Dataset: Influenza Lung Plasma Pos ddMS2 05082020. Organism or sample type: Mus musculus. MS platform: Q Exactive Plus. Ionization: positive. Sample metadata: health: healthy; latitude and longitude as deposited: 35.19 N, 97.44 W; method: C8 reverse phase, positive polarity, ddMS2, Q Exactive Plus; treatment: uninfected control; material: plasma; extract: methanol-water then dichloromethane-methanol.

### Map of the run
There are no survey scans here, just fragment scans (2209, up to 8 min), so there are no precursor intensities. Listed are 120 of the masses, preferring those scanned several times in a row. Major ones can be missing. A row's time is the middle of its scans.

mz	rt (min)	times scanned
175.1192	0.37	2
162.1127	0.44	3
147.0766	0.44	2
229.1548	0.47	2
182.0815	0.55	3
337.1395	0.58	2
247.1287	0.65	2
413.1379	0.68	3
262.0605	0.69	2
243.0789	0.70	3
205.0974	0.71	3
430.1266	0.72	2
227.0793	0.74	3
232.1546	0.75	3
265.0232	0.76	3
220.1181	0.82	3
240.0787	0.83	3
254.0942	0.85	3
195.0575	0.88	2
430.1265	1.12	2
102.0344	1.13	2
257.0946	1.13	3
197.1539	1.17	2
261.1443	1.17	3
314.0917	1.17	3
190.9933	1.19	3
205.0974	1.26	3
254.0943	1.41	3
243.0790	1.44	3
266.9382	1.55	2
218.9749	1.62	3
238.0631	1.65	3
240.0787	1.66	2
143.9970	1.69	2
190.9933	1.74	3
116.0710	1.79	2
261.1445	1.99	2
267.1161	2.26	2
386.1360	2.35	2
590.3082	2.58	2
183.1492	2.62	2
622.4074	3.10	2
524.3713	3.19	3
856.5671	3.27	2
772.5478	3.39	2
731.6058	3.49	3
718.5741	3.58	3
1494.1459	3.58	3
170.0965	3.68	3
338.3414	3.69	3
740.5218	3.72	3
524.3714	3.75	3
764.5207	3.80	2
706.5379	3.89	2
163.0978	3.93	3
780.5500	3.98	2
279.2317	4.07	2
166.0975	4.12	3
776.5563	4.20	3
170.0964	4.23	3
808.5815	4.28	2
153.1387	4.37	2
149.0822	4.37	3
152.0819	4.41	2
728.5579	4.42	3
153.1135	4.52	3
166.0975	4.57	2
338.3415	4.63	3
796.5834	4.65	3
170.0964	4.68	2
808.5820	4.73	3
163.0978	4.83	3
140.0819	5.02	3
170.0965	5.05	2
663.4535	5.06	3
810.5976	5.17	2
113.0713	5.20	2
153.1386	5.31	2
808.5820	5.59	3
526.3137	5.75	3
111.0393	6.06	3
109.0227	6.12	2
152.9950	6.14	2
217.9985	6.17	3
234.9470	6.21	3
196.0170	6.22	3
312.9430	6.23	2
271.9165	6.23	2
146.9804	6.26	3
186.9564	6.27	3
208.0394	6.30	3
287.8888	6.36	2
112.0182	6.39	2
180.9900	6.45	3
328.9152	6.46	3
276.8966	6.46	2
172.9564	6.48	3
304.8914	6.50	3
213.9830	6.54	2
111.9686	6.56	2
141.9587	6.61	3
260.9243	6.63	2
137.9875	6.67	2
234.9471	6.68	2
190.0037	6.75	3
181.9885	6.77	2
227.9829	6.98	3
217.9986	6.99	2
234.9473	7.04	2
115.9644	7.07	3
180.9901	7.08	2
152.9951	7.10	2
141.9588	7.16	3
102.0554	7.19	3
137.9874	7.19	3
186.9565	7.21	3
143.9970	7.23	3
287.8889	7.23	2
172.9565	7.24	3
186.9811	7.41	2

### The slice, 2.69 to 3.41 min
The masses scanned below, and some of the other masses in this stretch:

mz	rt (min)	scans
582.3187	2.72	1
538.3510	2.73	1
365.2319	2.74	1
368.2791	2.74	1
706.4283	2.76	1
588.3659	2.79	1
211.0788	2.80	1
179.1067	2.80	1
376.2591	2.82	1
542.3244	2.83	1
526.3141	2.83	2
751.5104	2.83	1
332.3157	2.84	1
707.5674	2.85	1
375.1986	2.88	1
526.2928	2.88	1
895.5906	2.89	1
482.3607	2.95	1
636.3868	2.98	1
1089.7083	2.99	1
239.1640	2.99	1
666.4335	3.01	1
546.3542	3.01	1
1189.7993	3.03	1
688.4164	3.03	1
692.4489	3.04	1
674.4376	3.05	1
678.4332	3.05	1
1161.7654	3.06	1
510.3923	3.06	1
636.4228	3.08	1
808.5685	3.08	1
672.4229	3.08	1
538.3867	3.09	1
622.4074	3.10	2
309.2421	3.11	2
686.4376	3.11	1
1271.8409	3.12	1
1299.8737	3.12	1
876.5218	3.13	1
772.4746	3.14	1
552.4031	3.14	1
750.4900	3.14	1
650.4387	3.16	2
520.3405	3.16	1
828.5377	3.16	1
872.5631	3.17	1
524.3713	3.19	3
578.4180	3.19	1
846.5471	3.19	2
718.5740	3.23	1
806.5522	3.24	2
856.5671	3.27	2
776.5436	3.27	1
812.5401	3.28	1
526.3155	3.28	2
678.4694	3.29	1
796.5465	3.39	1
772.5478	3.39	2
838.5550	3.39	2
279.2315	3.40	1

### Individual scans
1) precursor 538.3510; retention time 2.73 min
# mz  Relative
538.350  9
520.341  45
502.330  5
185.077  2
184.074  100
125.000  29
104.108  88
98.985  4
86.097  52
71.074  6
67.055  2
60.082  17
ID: Likely formula C26H52NO8P ([M+H]+, ion C26H53NO8P+). Likely class: Glycerophospholipids.
Fragment ions:
- 60.082 C3H10N+
- 86.097 C5H12N+
- 104.108 C5H14NO+
- 125.000 C2H6O4P+
- 184.074 C5H15NO4P+
- 502.330 C26H49NO6P+ loss of 2 H2O
- 520.341 C26H51NO7P+ loss of H2O
- 538.350 C26H53NO8P+ (precursor)

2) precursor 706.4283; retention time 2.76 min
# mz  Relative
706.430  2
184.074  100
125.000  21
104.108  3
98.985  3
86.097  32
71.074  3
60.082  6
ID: Ion formula probably C35H65NO11P+.
Fragment ions:
- 60.082 C3H10N+
- 86.097 C5H12N+
- 125.000 C2H6O4P+
- 184.074 C5H15NO4P+
- 706.430 C35H65NO11P+ (precursor)

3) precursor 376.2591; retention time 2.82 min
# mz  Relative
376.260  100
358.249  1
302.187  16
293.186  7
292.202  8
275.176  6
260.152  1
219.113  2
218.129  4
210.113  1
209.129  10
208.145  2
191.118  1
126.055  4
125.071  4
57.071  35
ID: Likely CC(C)(C)C(=O)Nc1cc(NC(=O)C(C)(C)C)cc(NC(=O)C(C)(C)C)c1 (C21H33N3O3, [M+H]+). Likely class: Benzene and substituted derivatives.
Fragment ions:
- 57.071 C4H9+ from *C(C)(C)C
- 125.071 C6H9N2O+
- 126.055 C6H8NO2+
- 208.145 C11H18N3O+
- 209.129 C11H17N2O2+
- 218.129 C12H16N3O+
- 219.113 C12H15N2O2+
- 275.176 C16H23N2O2+ from *c1cc(NC(=O)C(C)(C)C)cc(NC(=O)C(C)(C)C)c1
- 292.202 C16H26N3O2+ from *Nc1cc(NC(=O)C(C)(C)C)cc(NC(=O)C(C)(C)C)c1
- 293.186 C16H25N2O3+ loss of C5H9N
- 376.260 C21H34N3O3+ (precursor)
Chance of each structure for C21H33N3O3 [M+H]+:
- CC(C)(C)C(=O)Nc1cc(NC(=O)C(C)(C)C)cc(NC(=O)C(C)(C)C)c1: 0.75
- other: 0.25

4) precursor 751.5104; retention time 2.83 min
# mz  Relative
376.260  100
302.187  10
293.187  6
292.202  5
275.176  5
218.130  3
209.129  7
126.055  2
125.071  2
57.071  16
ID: Appears at about the same time as scan 3, and the two masses fit one molecule, C21H33N3O3, as [M+H]+ there and [2M+H]+ here. So this ion is probably C42H67N6O6+.
Fragment ions:
- 57.071 C4H9+
- 209.129 C11H17N2O2+

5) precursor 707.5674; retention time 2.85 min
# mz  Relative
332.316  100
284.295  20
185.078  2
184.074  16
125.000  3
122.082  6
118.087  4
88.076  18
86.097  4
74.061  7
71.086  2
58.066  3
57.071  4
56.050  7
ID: Fragments with one fitting formula: 122.082 C4H12NO3+, 88.076 C4H10NO+, 74.061 C3H8NO+, 56.050 C3H6N+. Ranked ion formulas (unconfirmed): C38H80N2O7P+, score 0.18. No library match.

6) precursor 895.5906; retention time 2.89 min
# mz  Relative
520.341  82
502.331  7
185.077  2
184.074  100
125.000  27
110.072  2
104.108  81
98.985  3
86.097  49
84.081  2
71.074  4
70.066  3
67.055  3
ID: Fragments with one fitting formula: 104.108 C5H14NO+, 86.097 C5H12N+. Often a marker: 104.108 (choline); isomers are possible. Formula: undetermined. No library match.

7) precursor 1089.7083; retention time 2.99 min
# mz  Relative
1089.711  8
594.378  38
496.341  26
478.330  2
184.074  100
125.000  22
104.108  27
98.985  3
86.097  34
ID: Fragments with one fitting formula: 104.108 C5H14NO+, 86.097 C5H12N+. Often a marker: 104.108 (choline); isomers are possible. Formula: undetermined. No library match.

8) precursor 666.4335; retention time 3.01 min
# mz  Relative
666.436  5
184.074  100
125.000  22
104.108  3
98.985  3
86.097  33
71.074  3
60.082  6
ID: Tentatively the lipid PC 25:1;O2 (C33H64NO10P, [M+H]+).
Fragment ions:
- 60.082 C3H10N+
- 86.097 C5H12N+
- 125.000 C2H6O4P+
- 184.074 C5H15NO4P+
- 666.436 C33H65NO10P+ (precursor)

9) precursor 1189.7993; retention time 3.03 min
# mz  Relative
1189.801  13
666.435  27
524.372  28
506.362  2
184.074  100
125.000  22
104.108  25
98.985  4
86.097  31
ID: Fragments with one fitting formula: 104.108 C5H14NO+, 86.097 C5H12N+. Often a marker: 104.108 (choline); isomers are possible. Formula: undetermined. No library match.

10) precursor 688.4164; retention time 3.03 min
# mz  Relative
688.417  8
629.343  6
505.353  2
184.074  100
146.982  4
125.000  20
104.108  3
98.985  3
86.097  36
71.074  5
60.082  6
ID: Elutes with scan 8, and the two masses fit one molecule, C33H64NO10P, as [M+H]+ there and [M+Na]+ here. That would make the ion C33H64NNaO10P+.
Fragment ions:
- 60.082 C3H10N+
- 86.097 C5H12N+
- 688.417 C33H64NNaO10P+ (precursor)

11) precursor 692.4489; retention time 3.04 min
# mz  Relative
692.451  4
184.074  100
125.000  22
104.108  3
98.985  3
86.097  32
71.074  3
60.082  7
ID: Ion formula probably C35H67NO10P+.
Fragment ions:
- 60.082 C3H10N+
- 86.097 C5H12N+
- 125.000 C2H6O4P+
- 184.074 C5H15NO4P+
- 692.451 C35H67NO10P+ (precursor)

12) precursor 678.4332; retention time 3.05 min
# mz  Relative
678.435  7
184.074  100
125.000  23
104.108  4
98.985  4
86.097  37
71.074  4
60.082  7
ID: Ranked ion formulas (unconfirmed): C34H65NO10P+, score 0.70; C39H61NNaO7+, score 0.18. If right, neutral C34H64NO10P, [M+H]+. If C34H65NO10P+: fragments: 184.074 C5H15NO4P+, 125.000 C2H6O4P+, 86.097 C5H12N+, 60.082 C3H10N+. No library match.

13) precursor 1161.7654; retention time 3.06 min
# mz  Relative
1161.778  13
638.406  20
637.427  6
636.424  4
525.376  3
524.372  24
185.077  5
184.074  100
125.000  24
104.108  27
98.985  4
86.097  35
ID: Fragments with one fitting formula: 104.108 C5H14NO+, 86.097 C5H12N+. Often a marker: 104.108 (choline); isomers are possible. Formula: undetermined. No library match.

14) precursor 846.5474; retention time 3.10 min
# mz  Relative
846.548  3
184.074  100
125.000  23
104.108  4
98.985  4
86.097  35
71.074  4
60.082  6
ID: Tentatively the lipid PC 36:4;O4 (C44H80NO12P, [M+H]+).
Fragment ions:
- 60.082 C3H10N+
- 86.097 C5H12N+
- 104.108 C5H14NO+
- 125.000 C2H6O4P+
- 184.074 C5H15NO4P+
- 846.548 C44H81NO12P+ (precursor)

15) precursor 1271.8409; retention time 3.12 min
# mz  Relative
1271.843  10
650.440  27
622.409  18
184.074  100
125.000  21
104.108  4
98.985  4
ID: Tentatively the lipid PE 27:1;O (C32H62NO9P, [2M+H]+). This ion alone may not settle the call.
Fragment ions:
- 98.985 H4O4P+
- 104.108 C5H14NO+
- 125.000 C2H6O4P+
- 184.074 C5H15NO4P+
- 1271.843 C64H125N2O18P2+ (precursor)

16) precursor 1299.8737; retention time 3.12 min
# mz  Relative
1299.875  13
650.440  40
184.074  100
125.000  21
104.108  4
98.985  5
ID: Tentatively the lipid PC 25:1;O (C33H64NO9P, [2M+H]+). This ion alone may not settle the call.
Fragment ions:
- 98.985 H4O4P+
- 125.000 C2H6O4P+
- 184.074 C5H15NO4P+
- 1299.875 C66H129N2O18P2+ (precursor)

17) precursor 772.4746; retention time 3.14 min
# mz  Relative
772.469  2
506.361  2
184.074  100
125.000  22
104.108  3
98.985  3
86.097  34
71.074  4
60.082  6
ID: Fragments with one fitting formula: 86.097 C5H12N+, 60.082 C3H10N+. Formula: undetermined. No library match.

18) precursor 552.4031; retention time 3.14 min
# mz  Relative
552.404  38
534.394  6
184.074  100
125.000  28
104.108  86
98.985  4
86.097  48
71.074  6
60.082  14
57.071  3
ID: Lipid: LPC 20:0 (C28H58NO7P, [M+H]+).
Fragment ions:
- 60.082 C3H10N+
- 86.097 C5H12N+
- 104.108 C5H14NO+
- 125.000 C2H6O4P+
- 184.074 C5H15NO4P+
- 534.394 C28H57NO6P+ loss of H2O
- 552.404 C28H59NO7P+ (precursor)

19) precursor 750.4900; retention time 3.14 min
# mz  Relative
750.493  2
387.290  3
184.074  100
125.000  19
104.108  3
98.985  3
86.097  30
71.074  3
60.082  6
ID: Fragments with one fitting formula: 86.097 C5H12N+, 60.082 C3H10N+. Ranked ion formulas (unconfirmed): C43H69NNaO8+, score 0.12. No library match.

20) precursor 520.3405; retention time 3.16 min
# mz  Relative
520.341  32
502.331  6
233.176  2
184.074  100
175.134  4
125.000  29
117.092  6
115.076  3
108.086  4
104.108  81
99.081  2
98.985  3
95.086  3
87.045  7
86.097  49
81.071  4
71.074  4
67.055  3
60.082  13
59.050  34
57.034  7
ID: Fragments are those of a lysophosphatidylcholine. Mass fits LPC 18:2, C26H50NO7P, as [M+H]+.
Fragment ions:
- 57.034 C3H5O+
- 59.050 C3H7O+
- 60.082 C3H10N+
- 86.097 C5H12N+
- 87.045 C4H7O2+
- 104.108 C5H14NO+
- 117.092 C6H13O2+
- 125.000 C2H6O4P+
- 184.074 C5H15NO4P+
- 502.331 C26H49NO6P+ loss of H2O
- 520.341 C26H51NO7P+ (precursor)

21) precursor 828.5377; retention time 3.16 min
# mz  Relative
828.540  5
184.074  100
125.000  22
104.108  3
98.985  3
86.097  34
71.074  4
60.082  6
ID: Comes out with scan 14, and the two masses fit one molecule, C44H80NO12P, as [M+H]+ there and [M+H-H2O]+ here. From this scan alone: The ion is C42H80NNaO11P+. Likely class: Glycerophospholipids. This ion alone may not settle the call.
Fragment ions:
- 60.082 C3H10N+
- 86.097 C5H12N+
- 828.540 C42H80NNaO11P+ (precursor)

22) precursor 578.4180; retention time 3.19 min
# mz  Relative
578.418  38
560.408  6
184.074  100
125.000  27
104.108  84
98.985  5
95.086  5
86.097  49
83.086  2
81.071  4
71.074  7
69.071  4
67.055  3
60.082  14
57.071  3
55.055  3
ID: [M+H]+ of LPC 22:1, C30H60NO7P (rule-based lipid annotation).
Fragment ions:
- 60.082 C3H10N+
- 86.097 C5H12N+
- 95.086 C7H11+
- 98.985 H4O4P+
- 104.108 C5H14NO+
- 125.000 C2H6O4P+
- 184.074 C5H15NO4P+
- 578.418 C30H61NO7P+ (precursor)

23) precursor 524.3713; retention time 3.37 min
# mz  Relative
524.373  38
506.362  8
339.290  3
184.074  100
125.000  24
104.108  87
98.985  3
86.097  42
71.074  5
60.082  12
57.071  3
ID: Fragments are those of a lysophosphatidylcholine. Mass fits LPC 18:0, C26H54NO7P, as [M+H]+.
Fragment ions:
- 60.082 C3H10N+
- 86.097 C5H12N+
- 104.108 C5H14NO+
- 125.000 C2H6O4P+
- 184.074 C5H15NO4P+
- 506.362 C26H53NO6P+ loss of H2O
- 524.373 C26H55NO7P+ (precursor)

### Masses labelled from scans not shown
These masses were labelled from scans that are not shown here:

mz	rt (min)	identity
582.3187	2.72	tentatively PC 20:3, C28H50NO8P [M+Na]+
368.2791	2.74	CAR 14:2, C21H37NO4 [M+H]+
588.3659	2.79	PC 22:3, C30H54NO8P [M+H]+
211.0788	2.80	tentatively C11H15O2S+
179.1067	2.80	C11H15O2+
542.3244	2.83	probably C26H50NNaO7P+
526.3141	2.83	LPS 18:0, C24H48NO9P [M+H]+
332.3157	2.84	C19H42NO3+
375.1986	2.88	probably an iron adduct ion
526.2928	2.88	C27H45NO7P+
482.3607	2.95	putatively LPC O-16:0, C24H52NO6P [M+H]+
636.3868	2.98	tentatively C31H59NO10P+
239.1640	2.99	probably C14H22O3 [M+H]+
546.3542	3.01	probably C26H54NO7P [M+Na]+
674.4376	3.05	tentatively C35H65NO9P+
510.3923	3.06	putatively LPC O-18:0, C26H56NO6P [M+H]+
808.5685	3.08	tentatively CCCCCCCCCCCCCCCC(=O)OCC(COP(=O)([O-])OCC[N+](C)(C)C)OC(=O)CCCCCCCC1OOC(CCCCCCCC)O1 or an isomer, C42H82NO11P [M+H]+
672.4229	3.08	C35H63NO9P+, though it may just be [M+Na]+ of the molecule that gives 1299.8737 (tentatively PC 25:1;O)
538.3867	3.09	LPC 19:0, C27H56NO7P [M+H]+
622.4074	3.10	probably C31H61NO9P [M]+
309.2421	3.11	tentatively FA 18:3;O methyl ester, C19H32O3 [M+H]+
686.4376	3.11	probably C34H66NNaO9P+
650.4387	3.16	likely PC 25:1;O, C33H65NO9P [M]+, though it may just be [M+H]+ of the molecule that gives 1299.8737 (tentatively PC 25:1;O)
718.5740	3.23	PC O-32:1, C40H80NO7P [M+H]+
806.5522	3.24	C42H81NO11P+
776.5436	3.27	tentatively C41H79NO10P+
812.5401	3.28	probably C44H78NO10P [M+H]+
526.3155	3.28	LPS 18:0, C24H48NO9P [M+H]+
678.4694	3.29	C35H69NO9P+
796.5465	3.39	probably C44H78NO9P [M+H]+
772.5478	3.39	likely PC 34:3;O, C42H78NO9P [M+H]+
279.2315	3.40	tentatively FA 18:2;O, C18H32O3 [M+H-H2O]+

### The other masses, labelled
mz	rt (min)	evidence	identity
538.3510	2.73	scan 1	probably C26H52NO8P [M+H]+
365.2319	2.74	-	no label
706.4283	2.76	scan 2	tentatively C35H65NO11P+
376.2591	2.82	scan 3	likely CC(C)(C)C(=O)Nc1cc(NC(=O)C(C)(C)C)cc(NC(=O)C(C)(C)C)c1, C21H33N3O3 [M+H]+, usually a lab contaminant
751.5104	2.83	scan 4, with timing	probably [2M+H]+ of the molecule that gives 376.2591 (C21H33N3O3), usually a lab contaminant
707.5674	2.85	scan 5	no label
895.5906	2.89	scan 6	no label
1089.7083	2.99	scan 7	no label
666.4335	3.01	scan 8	tentatively PC 25:1;O2, C33H64NO10P [M+H]+
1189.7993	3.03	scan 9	no label
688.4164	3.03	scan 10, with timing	probably [M+Na]+ of the molecule that gives 666.4335 (tentatively PC 25:1;O2)
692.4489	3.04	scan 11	tentatively C35H67NO10P+
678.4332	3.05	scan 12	no label
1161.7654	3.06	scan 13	no label
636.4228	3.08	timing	probably [M+H]+ of the molecule that gives 1271.8409 (tentatively PE 27:1;O)
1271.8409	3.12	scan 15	tentatively PE 27:1;O, C32H62NO9P [2M+H]+
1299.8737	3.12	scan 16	tentatively PC 25:1;O, C33H64NO9P [2M+H]+
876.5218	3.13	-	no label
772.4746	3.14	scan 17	no label
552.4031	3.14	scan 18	LPC 20:0, C28H58NO7P [M+H]+
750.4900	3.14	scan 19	no label
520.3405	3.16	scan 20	LPC 18:2, C26H50NO7P [M+H]+
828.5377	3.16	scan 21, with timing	probably C42H80NNaO11P+, though it may just be [M+H-H2O]+ of the molecule that gives 846.5471 (tentatively PC 36:4;O4)
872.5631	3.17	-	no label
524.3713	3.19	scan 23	LPC 18:0, C26H54NO7P [M+H]+
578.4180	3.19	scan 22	LPC 22:1, C30H60NO7P [M+H]+
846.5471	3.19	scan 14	tentatively PC 36:4;O4, C44H80NO12P [M+H]+
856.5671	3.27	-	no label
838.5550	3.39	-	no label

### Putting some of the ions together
- At 2.82 min, 2 masses probably come from one molecule, likely CC(C)(C)C(=O)Nc1cc(NC(=O)C(C)(C)C)cc(NC(=O)C(C)(C)C)c1 (C21H33N3O3), usually a lab contaminant: 376.2591 [M+H]+ and 751.5104 [2M+H]+.
- At 3.01 min, 2 masses probably come from one molecule, tentatively PC 25:1;O2 (C33H64NO10P): 666.4335 [M+H]+ and 688.4164 [M+Na]+.
- At 3.12 min, 2 masses probably come from one molecule, tentatively PE 27:1;O (C32H62NO9P): 1271.8409 [2M+H]+ and 636.4228 [M+H]+.